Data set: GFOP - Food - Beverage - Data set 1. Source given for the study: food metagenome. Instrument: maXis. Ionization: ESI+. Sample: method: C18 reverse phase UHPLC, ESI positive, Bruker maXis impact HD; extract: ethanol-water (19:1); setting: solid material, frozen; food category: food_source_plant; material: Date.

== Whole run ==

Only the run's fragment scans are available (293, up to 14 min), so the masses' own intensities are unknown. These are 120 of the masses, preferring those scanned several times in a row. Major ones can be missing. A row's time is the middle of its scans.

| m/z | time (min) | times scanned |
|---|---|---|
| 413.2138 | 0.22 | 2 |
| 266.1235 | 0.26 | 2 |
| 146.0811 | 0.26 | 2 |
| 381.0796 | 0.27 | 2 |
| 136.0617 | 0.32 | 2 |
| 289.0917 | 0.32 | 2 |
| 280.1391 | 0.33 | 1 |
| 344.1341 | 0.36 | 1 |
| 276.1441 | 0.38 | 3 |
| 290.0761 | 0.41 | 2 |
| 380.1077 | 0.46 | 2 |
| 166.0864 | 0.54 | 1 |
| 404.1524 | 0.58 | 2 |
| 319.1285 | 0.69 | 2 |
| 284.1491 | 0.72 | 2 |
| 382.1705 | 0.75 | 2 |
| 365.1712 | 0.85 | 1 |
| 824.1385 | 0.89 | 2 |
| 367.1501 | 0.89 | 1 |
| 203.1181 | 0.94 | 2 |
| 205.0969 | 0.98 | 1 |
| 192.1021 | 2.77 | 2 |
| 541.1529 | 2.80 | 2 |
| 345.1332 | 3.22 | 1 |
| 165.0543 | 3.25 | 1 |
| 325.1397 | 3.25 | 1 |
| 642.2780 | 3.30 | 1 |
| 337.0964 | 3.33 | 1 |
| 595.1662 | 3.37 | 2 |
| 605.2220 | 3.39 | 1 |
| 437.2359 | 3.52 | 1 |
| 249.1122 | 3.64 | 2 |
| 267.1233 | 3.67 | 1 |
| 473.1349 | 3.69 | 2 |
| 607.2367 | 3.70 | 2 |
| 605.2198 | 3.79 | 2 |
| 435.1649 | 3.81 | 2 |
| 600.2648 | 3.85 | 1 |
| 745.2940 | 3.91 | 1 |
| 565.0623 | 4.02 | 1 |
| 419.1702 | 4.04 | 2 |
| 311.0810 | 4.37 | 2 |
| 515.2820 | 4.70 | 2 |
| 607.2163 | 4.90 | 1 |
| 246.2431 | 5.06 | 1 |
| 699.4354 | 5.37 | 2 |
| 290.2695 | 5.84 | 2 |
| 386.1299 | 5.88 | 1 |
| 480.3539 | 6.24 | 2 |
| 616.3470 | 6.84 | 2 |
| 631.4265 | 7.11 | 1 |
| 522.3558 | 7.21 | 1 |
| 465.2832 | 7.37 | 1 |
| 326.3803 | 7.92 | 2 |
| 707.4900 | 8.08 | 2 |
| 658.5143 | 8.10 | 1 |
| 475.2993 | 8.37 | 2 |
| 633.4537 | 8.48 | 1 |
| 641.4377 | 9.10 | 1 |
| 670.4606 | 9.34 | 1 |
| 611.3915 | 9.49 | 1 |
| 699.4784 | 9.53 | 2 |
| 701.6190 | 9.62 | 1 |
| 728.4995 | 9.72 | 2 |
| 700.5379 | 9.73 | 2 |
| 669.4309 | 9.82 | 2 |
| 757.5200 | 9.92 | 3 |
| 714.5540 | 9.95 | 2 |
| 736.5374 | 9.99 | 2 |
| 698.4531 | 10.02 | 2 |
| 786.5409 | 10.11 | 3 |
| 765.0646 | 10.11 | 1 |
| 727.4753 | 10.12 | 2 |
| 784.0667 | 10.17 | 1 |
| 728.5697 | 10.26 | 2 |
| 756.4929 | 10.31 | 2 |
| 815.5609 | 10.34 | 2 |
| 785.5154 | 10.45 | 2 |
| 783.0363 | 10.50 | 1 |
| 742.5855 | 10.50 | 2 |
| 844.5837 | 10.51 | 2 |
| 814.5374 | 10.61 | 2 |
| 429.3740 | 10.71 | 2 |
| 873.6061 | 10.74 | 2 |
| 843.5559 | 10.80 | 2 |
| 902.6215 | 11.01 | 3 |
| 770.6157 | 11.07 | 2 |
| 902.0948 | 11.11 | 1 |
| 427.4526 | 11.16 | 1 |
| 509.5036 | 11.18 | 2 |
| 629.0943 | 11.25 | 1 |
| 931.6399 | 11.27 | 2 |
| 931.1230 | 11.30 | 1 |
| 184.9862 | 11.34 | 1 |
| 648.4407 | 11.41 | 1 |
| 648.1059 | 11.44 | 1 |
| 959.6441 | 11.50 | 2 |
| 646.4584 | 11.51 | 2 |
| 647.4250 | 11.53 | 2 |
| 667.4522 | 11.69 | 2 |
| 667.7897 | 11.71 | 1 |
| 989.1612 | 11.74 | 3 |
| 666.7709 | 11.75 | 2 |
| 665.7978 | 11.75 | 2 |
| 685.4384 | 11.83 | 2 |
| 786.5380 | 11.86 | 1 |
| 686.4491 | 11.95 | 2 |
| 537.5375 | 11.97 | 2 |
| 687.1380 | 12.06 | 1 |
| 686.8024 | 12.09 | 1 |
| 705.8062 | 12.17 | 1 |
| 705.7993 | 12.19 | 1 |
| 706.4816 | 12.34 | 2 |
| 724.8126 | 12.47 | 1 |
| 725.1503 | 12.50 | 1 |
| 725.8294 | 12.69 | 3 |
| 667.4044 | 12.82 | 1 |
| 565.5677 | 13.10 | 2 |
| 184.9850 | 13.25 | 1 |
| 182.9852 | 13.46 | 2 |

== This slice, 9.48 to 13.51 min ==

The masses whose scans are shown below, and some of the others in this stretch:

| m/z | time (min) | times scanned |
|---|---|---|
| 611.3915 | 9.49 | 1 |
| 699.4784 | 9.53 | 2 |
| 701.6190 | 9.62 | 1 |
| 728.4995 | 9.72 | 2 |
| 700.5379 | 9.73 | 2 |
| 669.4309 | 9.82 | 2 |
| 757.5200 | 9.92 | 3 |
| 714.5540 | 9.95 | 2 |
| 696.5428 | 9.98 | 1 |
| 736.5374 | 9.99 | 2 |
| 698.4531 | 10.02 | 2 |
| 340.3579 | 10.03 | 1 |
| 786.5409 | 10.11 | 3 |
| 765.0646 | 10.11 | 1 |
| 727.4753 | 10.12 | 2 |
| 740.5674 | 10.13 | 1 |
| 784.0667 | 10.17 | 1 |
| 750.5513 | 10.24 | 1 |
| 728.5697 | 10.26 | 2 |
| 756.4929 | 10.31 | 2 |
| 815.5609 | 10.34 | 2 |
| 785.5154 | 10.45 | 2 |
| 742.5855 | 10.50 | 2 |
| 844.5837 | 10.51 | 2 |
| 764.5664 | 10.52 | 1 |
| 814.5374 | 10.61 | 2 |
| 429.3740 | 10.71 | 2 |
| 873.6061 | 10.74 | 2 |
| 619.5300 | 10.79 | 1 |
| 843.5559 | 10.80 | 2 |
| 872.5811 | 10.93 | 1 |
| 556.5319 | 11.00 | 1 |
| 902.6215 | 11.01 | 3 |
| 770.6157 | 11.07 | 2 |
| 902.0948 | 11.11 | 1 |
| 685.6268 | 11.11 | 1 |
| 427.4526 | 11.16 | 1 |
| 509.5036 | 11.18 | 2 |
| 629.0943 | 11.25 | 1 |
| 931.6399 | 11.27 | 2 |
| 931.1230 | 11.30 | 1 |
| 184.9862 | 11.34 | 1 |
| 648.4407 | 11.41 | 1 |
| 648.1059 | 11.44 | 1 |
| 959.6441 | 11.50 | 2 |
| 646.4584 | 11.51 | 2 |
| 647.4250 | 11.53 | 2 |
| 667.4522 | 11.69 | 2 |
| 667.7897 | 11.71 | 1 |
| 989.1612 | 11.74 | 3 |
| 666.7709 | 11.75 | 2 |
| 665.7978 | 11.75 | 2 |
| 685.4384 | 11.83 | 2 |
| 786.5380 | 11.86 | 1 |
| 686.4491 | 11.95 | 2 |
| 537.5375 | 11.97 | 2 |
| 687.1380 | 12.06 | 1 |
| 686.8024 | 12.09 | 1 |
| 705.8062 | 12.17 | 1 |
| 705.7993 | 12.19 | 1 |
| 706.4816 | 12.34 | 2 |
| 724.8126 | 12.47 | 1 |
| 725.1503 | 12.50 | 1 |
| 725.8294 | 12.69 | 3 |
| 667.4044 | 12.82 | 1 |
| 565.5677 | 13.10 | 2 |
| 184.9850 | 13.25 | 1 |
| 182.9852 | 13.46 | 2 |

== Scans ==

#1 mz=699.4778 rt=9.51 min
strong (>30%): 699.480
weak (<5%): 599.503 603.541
Tentatively the lipid PA 36:4 (C39H69O8P, [M+H]+). The selected precursor is its M+2 isotope peak.

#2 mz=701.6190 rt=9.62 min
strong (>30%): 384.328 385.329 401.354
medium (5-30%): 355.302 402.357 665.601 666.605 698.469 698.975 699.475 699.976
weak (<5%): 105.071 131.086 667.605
Tentative composition C44H81N2O4+. Class: Fatty Acyls.
Chance of each structure for C44H80N2O4 [M+H]+: 0.28 CCCCCCC(O)CCCCCCCCCCC(=O)NCc1cccc(CNC(=O)CCCCCCCCCCC(O)CCCCCC)c1; 0.17 CCCCCCC(O)CCCCCCCCCCC(=O)NCc1ccc(CNC(=O)CCCCCCCCCCC(O)CCCCCC)cc1; 0.03 CCCCCCCC(O)CCCCCCCCCC(=O)NCc1cccc(CNC(=O)CCCCCCCCCC(O)CCCCCCC)c1; 0.52 other
Annotated peaks: 131.086 C10H11+; 384.328 C26H42NO+; 401.354 C26H45N2O+; 665.601 C44H77N2O2+ loss of 2 H2O; 666.605 C44H78N2O2+•

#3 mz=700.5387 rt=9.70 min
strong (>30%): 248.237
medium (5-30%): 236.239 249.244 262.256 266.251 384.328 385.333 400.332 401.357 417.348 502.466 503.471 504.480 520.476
Tentatively the lipid HexCer 33:2;O3 (C39H73NO9, [M+H]+).
Annotated peaks: 236.239 C16H30N+; 248.237 C17H30N+; 384.328 C26H42NO+; 502.466 C33H60NO2+ loss of C6H14O7; 504.480 C33H62NO2+ loss of C6H12O7; 520.476 C33H62NO3+ loss of C6H12O6

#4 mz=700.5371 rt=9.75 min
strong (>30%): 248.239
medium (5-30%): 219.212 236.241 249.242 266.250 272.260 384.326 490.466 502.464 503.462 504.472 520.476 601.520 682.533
Tentatively the lipid HexCer 33:2;O3 (C39H73NO9, [M+H]+).
Annotated peaks: 219.212 C16H27+; 248.239 C17H30N+; 272.260 C16H34NO2+; 384.326 C26H42NO+; 502.464 C33H60NO2+ loss of C6H14O7; 503.462 C37H59+; 520.476 C33H62NO3+ loss of C6H12O6

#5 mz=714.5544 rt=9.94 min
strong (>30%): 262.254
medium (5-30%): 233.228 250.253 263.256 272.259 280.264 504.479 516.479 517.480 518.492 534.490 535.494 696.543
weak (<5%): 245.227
Tentatively the lipid HexCer 34:2;O3 (C40H75NO9, [M+H]+).
Annotated peaks: 233.228 C17H29+; 245.227 C18H29+; 250.253 C17H32N+; 262.254 C18H32N+; 272.259 C16H34NO2+; 280.264 C18H34NO+; 504.479 C33H62NO2+; 516.479 C34H62NO2+ loss of C6H14O7; 518.492 C34H64NO2+ loss of C6H12O7; 534.490 C34H64NO3+ loss of C6H12O6; 696.543 C40H74NO8+ loss of H2O

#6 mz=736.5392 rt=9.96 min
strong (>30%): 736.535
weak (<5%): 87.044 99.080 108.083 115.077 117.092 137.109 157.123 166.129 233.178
Elutes with scan 5, and the two masses fit one molecule, C40H75NO9, as [M+H]+ there and [M+Na]+ here. Tentatively the lipid HexCer 34:2;O3 (C40H75NO9, [M+Na]+). This ion alone may not settle the call.
Annotated peaks: 87.044 C4H7O2+; 99.080 C6H11O+; 117.092 C6H13O2+; 157.123 C9H17O2+; 233.178 C15H23NO+•; 736.535 C40H75NNaO9+ (precursor)

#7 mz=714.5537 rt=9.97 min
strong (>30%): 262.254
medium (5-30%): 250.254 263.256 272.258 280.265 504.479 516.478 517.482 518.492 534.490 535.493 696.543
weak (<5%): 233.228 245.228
Tentatively the lipid HexCer 34:2;O3 (C40H75NO9, [M+H]+).
Annotated peaks: 233.228 C17H29+; 245.228 C18H29+; 250.254 C17H32N+; 262.254 C18H32N+; 272.258 C16H34NO2+; 280.265 C18H34NO+; 504.479 C33H62NO2+; 516.478 C34H62NO2+ loss of C6H14O7; 518.492 C34H64NO2+ loss of C6H12O7; 534.490 C34H64NO3+ loss of C6H12O6; 696.543 C40H74NO8+ loss of H2O

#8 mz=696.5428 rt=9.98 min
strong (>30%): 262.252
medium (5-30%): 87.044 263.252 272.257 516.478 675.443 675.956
Elutes with scan 5, and together they fit one molecule, C40H75NO9, as [M+H]+ there and [M+H-H2O]+ here. From this scan alone: Likely the lipid HexCer 34:3;O2 (C40H73NO8, [M+H]+).
Annotated peaks: 87.044 C4H7O2+; 262.252 C18H32N+; 272.257 C16H34NO2+; 516.478 C34H62NO2+ loss of C6H12O6

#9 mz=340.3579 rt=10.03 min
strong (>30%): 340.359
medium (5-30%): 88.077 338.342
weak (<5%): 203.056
The ion is C22H46NO+. This scan alone may not settle the call.

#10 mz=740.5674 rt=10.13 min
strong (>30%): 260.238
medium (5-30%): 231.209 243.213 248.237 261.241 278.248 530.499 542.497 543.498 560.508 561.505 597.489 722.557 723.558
Tentatively the lipid HexCer 36:3;O3 (C42H77NO9, [M+H]+).
Annotated peaks: 248.237 C17H30N+; 260.238 C18H30N+; 278.248 C18H32NO+; 542.497 C36H64NO2+ loss of C6H14O7; 543.498 C33H67O5+ loss of C9H11NO4; 560.508 C36H66NO3+ loss of C6H12O6; 561.505 C40H65O+; 597.489 C39H65O4+; 722.557 C42H76NO8+ loss of H2O

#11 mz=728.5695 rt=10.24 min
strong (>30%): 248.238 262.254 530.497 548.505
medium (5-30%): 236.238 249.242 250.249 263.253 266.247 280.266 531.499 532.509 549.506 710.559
Likely formula C41H77NO9 ([M+H]+, ion C41H78NO9+).
Annotated peaks: 236.238 C16H30N+; 248.238 C17H30N+; 262.254 C18H32N+; 266.247 C17H32NO+; 530.497 C35H64NO2+ loss of C6H14O7; 532.509 C35H66NO2+ loss of C6H12O7; 548.505 C35H66NO3+ loss of C6H12O6; 710.559 C41H76NO8+ loss of H2O

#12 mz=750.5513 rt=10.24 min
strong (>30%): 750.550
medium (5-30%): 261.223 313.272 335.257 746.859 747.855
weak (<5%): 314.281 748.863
Elutes with scan 11, and together they fit one molecule, C41H77NO9, as [M+H]+ there and [M+Na]+ here. Likely the lipid HexCer 35:2;O3 (C41H77NO9, [M+Na]+). This ion alone may not settle the call.
Annotated peaks: 261.223 C18H29O+; 313.272 C19H37O3+; 314.281 C20H37NNa+; 750.550 C41H77NNaO9+ (precursor)

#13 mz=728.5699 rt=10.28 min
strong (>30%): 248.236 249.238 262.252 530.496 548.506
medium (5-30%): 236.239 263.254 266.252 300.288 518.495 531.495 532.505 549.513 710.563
Appears at about the same time as scan 12, and the two masses fit one molecule, C41H77NO9, as [M+Na]+ there and [M+H]+ here. That would make the ion C41H78NO9+.
Annotated peaks: 236.239 C16H30N+; 248.236 C17H30N+; 262.252 C18H32N+; 300.288 C18H38NO2+; 518.495 C34H64NO2+; 530.496 C35H64NO2+ loss of C6H14O7; 548.506 C35H66NO3+ loss of C6H12O6

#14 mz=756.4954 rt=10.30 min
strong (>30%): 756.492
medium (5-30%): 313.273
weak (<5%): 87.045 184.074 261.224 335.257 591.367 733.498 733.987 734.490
Tentative composition C44H71NO7P+. This scan alone may not settle the call.

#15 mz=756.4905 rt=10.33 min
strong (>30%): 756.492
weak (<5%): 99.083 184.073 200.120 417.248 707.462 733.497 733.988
Tentative composition C44H71NO7P+. This scan alone may not settle the call.

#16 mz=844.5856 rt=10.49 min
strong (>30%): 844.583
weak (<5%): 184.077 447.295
Likely formula C49H82NO8P ([M+H]+, ion C49H83NO8P+). This scan alone may not settle the call.
Annotated peaks: 184.077 C12H10NO+; 844.583 C49H83NO8P+ (precursor)

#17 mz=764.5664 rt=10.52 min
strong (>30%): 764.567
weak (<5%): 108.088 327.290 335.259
Likely the lipid HexCer 36:2;O3 (C42H79NO9, [M+Na]+). This ion alone may not settle the call.
Annotated peaks: 327.290 C20H39O3+; 335.259 C21H35O3+; 764.567 C42H79NNaO9+ (precursor)

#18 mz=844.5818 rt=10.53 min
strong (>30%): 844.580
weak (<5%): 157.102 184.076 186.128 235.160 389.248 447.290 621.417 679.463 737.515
Tentative composition C49H83NO8P+. This scan alone may not settle the call.
Annotated peaks: 157.102 C12H13+; 184.076 C12H10NO+; 186.128 C13H16N+; 737.515 C42H74O8P+ loss of C7H9N; 844.580 C49H83NO8P+ (precursor)

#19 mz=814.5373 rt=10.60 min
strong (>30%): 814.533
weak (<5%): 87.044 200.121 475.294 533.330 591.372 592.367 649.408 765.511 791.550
Tentative composition C47H77NO8P+. This scan alone may not settle the call.
Annotated peaks: 87.044 C4H7O2+; 533.330 C34H45O5+; 765.511 C46H72NO6P+•; 814.533 C47H77NO8P+ (precursor)

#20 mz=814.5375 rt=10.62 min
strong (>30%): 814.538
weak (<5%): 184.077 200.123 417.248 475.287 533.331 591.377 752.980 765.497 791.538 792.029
Tentative composition C47H77NO8P+. This scan alone may not settle the call.

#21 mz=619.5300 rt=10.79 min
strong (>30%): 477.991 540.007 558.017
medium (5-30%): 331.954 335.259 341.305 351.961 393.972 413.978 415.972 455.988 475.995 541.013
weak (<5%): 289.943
Tentative composition C39H71O5+. Much of the strong signal is not assigned to this ion.

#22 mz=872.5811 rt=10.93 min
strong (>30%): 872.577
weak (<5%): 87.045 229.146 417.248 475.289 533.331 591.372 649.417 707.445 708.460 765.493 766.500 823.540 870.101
Tentative composition C50H83NO9P+. This scan alone may not settle the call.

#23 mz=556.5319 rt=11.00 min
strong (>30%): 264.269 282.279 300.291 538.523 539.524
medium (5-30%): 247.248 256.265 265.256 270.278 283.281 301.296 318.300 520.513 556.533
Likely the lipid Cer 34:0;O3 (C34H69NO4, [M+H]+).
Annotated peaks: 256.265 C16H34NO+; 264.269 C18H34N+; 270.278 C17H36NO+; 282.279 C18H36NO+; 300.291 C18H38NO2+; 318.300 C18H40NO3+; 538.523 C34H68NO3+ loss of H2O; 556.533 C34H70NO4+ (precursor)

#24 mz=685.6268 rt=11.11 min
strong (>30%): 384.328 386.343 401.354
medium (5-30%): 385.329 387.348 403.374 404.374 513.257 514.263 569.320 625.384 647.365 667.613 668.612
Tentative composition C44H81N2O3+.
Chance of each structure for C44H80N2O3 [M+H]+: 0.26 CCCCCCCCCCCCCCCCCC(=O)NCc1cccc(CNC(=O)CCCCCCCCCCC(O)CCCCCC)c1; 0.74 other
Annotated peaks: 384.328 C26H42NO+; 386.343 C26H44NO+; 401.354 C26H45N2O+; 404.374 C26H48N2O+•; 667.613 C44H79N2O2+ loss of H2O

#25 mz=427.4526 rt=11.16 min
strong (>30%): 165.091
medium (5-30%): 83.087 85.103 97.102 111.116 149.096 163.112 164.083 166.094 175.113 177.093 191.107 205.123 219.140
Ranked ion formulas (unconfirmed): C28H59O2+ 0.57. Top candidate: [M+H]+ of C28H58O2. Assuming C28H59O2+: peaks explained: 111.116 C8H15+, 97.102 C7H13+, 83.087 C6H11+.

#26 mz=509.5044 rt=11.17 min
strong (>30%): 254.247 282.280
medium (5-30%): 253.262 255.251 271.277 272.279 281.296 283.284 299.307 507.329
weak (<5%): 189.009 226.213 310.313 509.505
[M+H]+ of C32H64N2O2; a weak lead is N-[2-(tetradecanoylamino)ethyl]hexadecanamide, CCCCCCCCCCCCCCCC(=O)NCCNC(=O)CCCCCCCCCCCCC or something close to it. Class: Fatty Acyls.
Annotated peaks: 253.262 C16H33N2+; 254.247 C16H32NO+; 281.296 C18H37N2+; 282.280 C18H36NO+; 299.307 C18H39N2O+; 509.505 C32H65N2O2+ (precursor)

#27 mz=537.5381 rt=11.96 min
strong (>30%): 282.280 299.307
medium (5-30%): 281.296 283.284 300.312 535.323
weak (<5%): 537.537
[M+H]+ of C34H68N2O2; a weak lead is N-[2-(hexadecanoylamino)ethyl]hexadecanamide, CCCCCCCCCCCCCCCC(=O)NCCNC(=O)CCCCCCCCCCCCCCC or something close to it. Class: Fatty Acyls.
Annotated peaks: 281.296 C18H37N2+; 282.280 C18H36NO+; 299.307 C18H39N2O+; 537.537 C34H69N2O2+ (precursor)

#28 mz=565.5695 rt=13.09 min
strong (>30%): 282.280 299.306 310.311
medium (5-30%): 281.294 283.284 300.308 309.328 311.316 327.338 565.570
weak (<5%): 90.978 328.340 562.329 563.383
[M+H]+ of C36H72N2O2; a weak lead is N-[2-(hexadecanoylamino)ethyl]octadecanamide, CCCCCCCCCCCCCCCCCC(=O)NCCNC(=O)CCCCCCCCCCCCCCC or something close to it. Class: Fatty Acyls.
Annotated peaks: 281.294 C18H37N2+; 282.280 C18H36NO+; 299.306 C18H39N2O+; 309.328 C20H41N2+; 310.311 C20H40NO+; 327.338 C20H43N2O+; 565.570 C36H73N2O2+ (precursor)

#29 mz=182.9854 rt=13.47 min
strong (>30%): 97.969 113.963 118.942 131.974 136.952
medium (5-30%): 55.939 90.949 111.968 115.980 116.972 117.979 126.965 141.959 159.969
Likely inorganic or metal-containing ion.

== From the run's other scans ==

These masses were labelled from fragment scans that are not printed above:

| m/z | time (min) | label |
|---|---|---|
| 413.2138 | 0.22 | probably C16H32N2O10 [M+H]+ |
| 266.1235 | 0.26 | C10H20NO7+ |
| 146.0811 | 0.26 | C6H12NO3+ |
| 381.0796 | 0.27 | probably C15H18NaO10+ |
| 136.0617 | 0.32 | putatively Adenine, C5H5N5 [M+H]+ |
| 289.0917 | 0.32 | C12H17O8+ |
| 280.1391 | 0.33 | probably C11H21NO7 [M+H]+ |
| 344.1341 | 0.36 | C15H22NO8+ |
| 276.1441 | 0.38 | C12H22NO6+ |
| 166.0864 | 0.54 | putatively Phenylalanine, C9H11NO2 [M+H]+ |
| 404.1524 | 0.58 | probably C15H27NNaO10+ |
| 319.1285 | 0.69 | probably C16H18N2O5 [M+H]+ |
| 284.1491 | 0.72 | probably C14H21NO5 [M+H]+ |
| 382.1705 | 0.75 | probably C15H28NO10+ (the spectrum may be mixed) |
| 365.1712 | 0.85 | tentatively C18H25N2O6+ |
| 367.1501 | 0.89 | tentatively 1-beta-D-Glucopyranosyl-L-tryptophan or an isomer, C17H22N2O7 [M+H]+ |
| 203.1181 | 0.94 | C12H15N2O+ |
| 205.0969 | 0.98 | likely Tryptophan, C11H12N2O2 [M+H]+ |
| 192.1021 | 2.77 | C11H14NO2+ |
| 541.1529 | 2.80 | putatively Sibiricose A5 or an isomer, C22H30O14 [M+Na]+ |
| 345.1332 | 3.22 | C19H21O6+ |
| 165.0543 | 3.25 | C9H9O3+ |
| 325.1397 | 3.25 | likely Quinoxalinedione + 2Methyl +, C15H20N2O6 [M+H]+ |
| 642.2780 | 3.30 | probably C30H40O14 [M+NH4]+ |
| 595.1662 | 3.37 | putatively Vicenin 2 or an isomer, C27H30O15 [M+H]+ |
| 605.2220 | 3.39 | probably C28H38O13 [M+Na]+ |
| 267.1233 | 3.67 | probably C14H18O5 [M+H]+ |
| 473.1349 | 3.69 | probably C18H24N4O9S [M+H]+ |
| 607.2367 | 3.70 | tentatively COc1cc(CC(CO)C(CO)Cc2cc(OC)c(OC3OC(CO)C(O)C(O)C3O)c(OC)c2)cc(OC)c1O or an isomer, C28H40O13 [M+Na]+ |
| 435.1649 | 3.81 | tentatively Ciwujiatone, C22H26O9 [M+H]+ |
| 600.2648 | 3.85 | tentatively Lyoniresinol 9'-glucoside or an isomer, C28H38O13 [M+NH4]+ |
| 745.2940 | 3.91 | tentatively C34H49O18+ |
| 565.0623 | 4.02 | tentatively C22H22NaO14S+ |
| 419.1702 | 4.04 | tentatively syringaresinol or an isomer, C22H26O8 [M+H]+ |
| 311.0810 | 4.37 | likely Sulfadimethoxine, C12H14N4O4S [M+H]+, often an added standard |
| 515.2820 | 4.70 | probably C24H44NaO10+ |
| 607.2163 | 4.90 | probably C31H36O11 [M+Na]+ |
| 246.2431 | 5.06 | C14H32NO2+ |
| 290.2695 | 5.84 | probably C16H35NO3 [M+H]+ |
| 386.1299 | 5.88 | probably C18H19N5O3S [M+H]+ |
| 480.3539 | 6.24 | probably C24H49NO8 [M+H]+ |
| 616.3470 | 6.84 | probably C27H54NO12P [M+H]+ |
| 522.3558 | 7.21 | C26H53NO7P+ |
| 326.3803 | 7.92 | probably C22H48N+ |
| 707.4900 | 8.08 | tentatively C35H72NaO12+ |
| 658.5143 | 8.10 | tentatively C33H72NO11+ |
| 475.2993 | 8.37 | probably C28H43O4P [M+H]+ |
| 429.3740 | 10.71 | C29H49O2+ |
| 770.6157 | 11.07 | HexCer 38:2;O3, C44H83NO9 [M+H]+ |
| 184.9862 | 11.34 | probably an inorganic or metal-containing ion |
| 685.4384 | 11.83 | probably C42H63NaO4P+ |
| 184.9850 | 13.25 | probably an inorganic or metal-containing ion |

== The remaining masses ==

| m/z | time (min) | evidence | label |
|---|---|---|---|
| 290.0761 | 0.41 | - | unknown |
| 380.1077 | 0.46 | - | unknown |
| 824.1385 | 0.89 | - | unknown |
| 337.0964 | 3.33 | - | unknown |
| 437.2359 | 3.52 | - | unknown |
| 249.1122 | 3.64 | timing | probably [M+H-H2O]+ of the molecule that gives 267.1233 (C14H18O5) |
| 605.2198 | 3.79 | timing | probably [M+Na]+ of the molecule that gives 600.2648 (tentatively Lyoniresinol 9'-glucoside or an isomer) |
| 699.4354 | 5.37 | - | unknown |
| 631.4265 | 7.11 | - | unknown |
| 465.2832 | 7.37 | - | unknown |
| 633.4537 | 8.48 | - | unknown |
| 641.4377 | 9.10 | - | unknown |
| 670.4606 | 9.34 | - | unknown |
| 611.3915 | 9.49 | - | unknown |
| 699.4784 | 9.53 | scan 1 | perhaps an isotope peak of C39H70O8P+ |
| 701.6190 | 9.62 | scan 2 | tentatively C44H81N2O4+ |
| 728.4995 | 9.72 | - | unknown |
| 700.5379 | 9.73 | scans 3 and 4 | tentatively HexCer 33:2;O3, C39H73NO9 [M+H]+ |
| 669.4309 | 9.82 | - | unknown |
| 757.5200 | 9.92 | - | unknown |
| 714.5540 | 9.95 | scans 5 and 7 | tentatively HexCer 34:2;O3, C40H75NO9 [M+H]+ |
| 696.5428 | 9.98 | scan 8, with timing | likely HexCer 34:3;O2, C40H73NO8 [M+H]+, though it may just be [M+H-H2O]+ of the molecule that gives 714.5540 (tentatively HexCer 34:2;O3) |
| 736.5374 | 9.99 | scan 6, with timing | probably [M+Na]+ of the molecule that gives 714.5540 (tentatively HexCer 34:2;O3) |
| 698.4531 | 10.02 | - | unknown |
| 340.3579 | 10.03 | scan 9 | probably C22H46NO+ |
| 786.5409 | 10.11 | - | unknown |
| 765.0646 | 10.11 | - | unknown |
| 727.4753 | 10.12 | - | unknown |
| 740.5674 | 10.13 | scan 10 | tentatively HexCer 36:3;O3, C42H77NO9 [M+H]+ |
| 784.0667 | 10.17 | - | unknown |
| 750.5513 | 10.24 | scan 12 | likely HexCer 35:2;O3, C41H77NO9 [M+Na]+ |
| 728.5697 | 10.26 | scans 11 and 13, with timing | probably [M+H]+ of the molecule that gives 750.5513 (likely HexCer 35:2;O3) |
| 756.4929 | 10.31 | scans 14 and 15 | tentatively C44H71NO7P+ |
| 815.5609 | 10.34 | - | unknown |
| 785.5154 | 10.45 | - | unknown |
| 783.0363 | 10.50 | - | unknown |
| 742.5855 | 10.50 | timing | probably [M+H]+ of the molecule that gives 764.5664 (likely HexCer 36:2;O3) |
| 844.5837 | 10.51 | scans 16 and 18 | probably C49H82NO8P [M+H]+ |
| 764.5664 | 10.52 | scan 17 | likely HexCer 36:2;O3, C42H79NO9 [M+Na]+ |
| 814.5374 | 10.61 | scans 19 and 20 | tentatively C47H77NO8P+ |
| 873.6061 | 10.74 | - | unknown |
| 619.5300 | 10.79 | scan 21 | tentatively C39H71O5+ (the spectrum may be mixed) |
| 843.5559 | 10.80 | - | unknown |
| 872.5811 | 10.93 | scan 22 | tentatively C50H83NO9P+ |
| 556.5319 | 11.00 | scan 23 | likely Cer 34:0;O3, C34H69NO4 [M+H]+ |
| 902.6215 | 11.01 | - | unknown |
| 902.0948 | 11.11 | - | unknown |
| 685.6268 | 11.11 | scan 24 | tentatively C44H81N2O3+ |
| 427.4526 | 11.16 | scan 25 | unknown |
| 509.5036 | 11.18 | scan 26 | tentatively N-[2-(tetradecanoylamino)ethyl]hexadecanamide or an isomer, C32H64N2O2 [M+H]+, usually a lab contaminant |
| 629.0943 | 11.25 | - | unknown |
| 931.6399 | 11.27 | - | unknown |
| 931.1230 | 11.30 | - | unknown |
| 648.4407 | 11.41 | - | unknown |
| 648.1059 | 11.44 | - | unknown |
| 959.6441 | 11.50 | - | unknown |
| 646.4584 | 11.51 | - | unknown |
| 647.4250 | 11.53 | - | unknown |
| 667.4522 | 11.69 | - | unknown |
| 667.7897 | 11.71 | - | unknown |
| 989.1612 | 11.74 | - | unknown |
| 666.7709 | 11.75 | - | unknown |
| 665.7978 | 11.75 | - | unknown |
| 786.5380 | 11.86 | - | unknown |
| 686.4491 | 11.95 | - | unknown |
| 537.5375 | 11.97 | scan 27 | tentatively N-[2-(hexadecanoylamino)ethyl]hexadecanamide or an isomer, C34H68N2O2 [M+H]+, usually a lab contaminant |
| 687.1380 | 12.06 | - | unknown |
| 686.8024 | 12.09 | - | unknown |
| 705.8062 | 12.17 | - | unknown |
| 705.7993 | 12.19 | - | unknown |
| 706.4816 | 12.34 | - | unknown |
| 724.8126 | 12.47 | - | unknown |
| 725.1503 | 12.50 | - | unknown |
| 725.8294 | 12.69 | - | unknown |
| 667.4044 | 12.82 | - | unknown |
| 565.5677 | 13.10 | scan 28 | tentatively N-[2-(hexadecanoylamino)ethyl]octadecanamide or an isomer, C36H72N2O2 [M+H]+, usually a lab contaminant |
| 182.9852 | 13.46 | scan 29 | probably an inorganic or metal-containing ion |

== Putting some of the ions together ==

- At 3.67 min, 2 masses probably come from one molecule, C14H18O5: 267.1233 [M+H]+ and 249.1122 [M+H-H2O]+.
- At 3.85 min, 2 masses probably come from one molecule, tentatively Lyoniresinol 9'-glucoside or an isomer (C28H38O13): 600.2648 [M+NH4]+ and 605.2198 [M+Na]+.
- At 9.95 min, 2 masses probably come from one molecule, tentatively HexCer 34:2;O3 (C40H75NO9): 714.5540 [M+H]+ and 736.5374 [M+Na]+.
- At 10.24 min, 2 masses probably come from one molecule, likely HexCer 35:2;O3 (C41H77NO9): 750.5513 [M+Na]+ and 728.5697 [M+H]+.
- At 10.52 min, 2 masses probably come from one molecule, likely HexCer 36:2;O3 (C42H79NO9): 764.5664 [M+Na]+ and 742.5855 [M+H]+.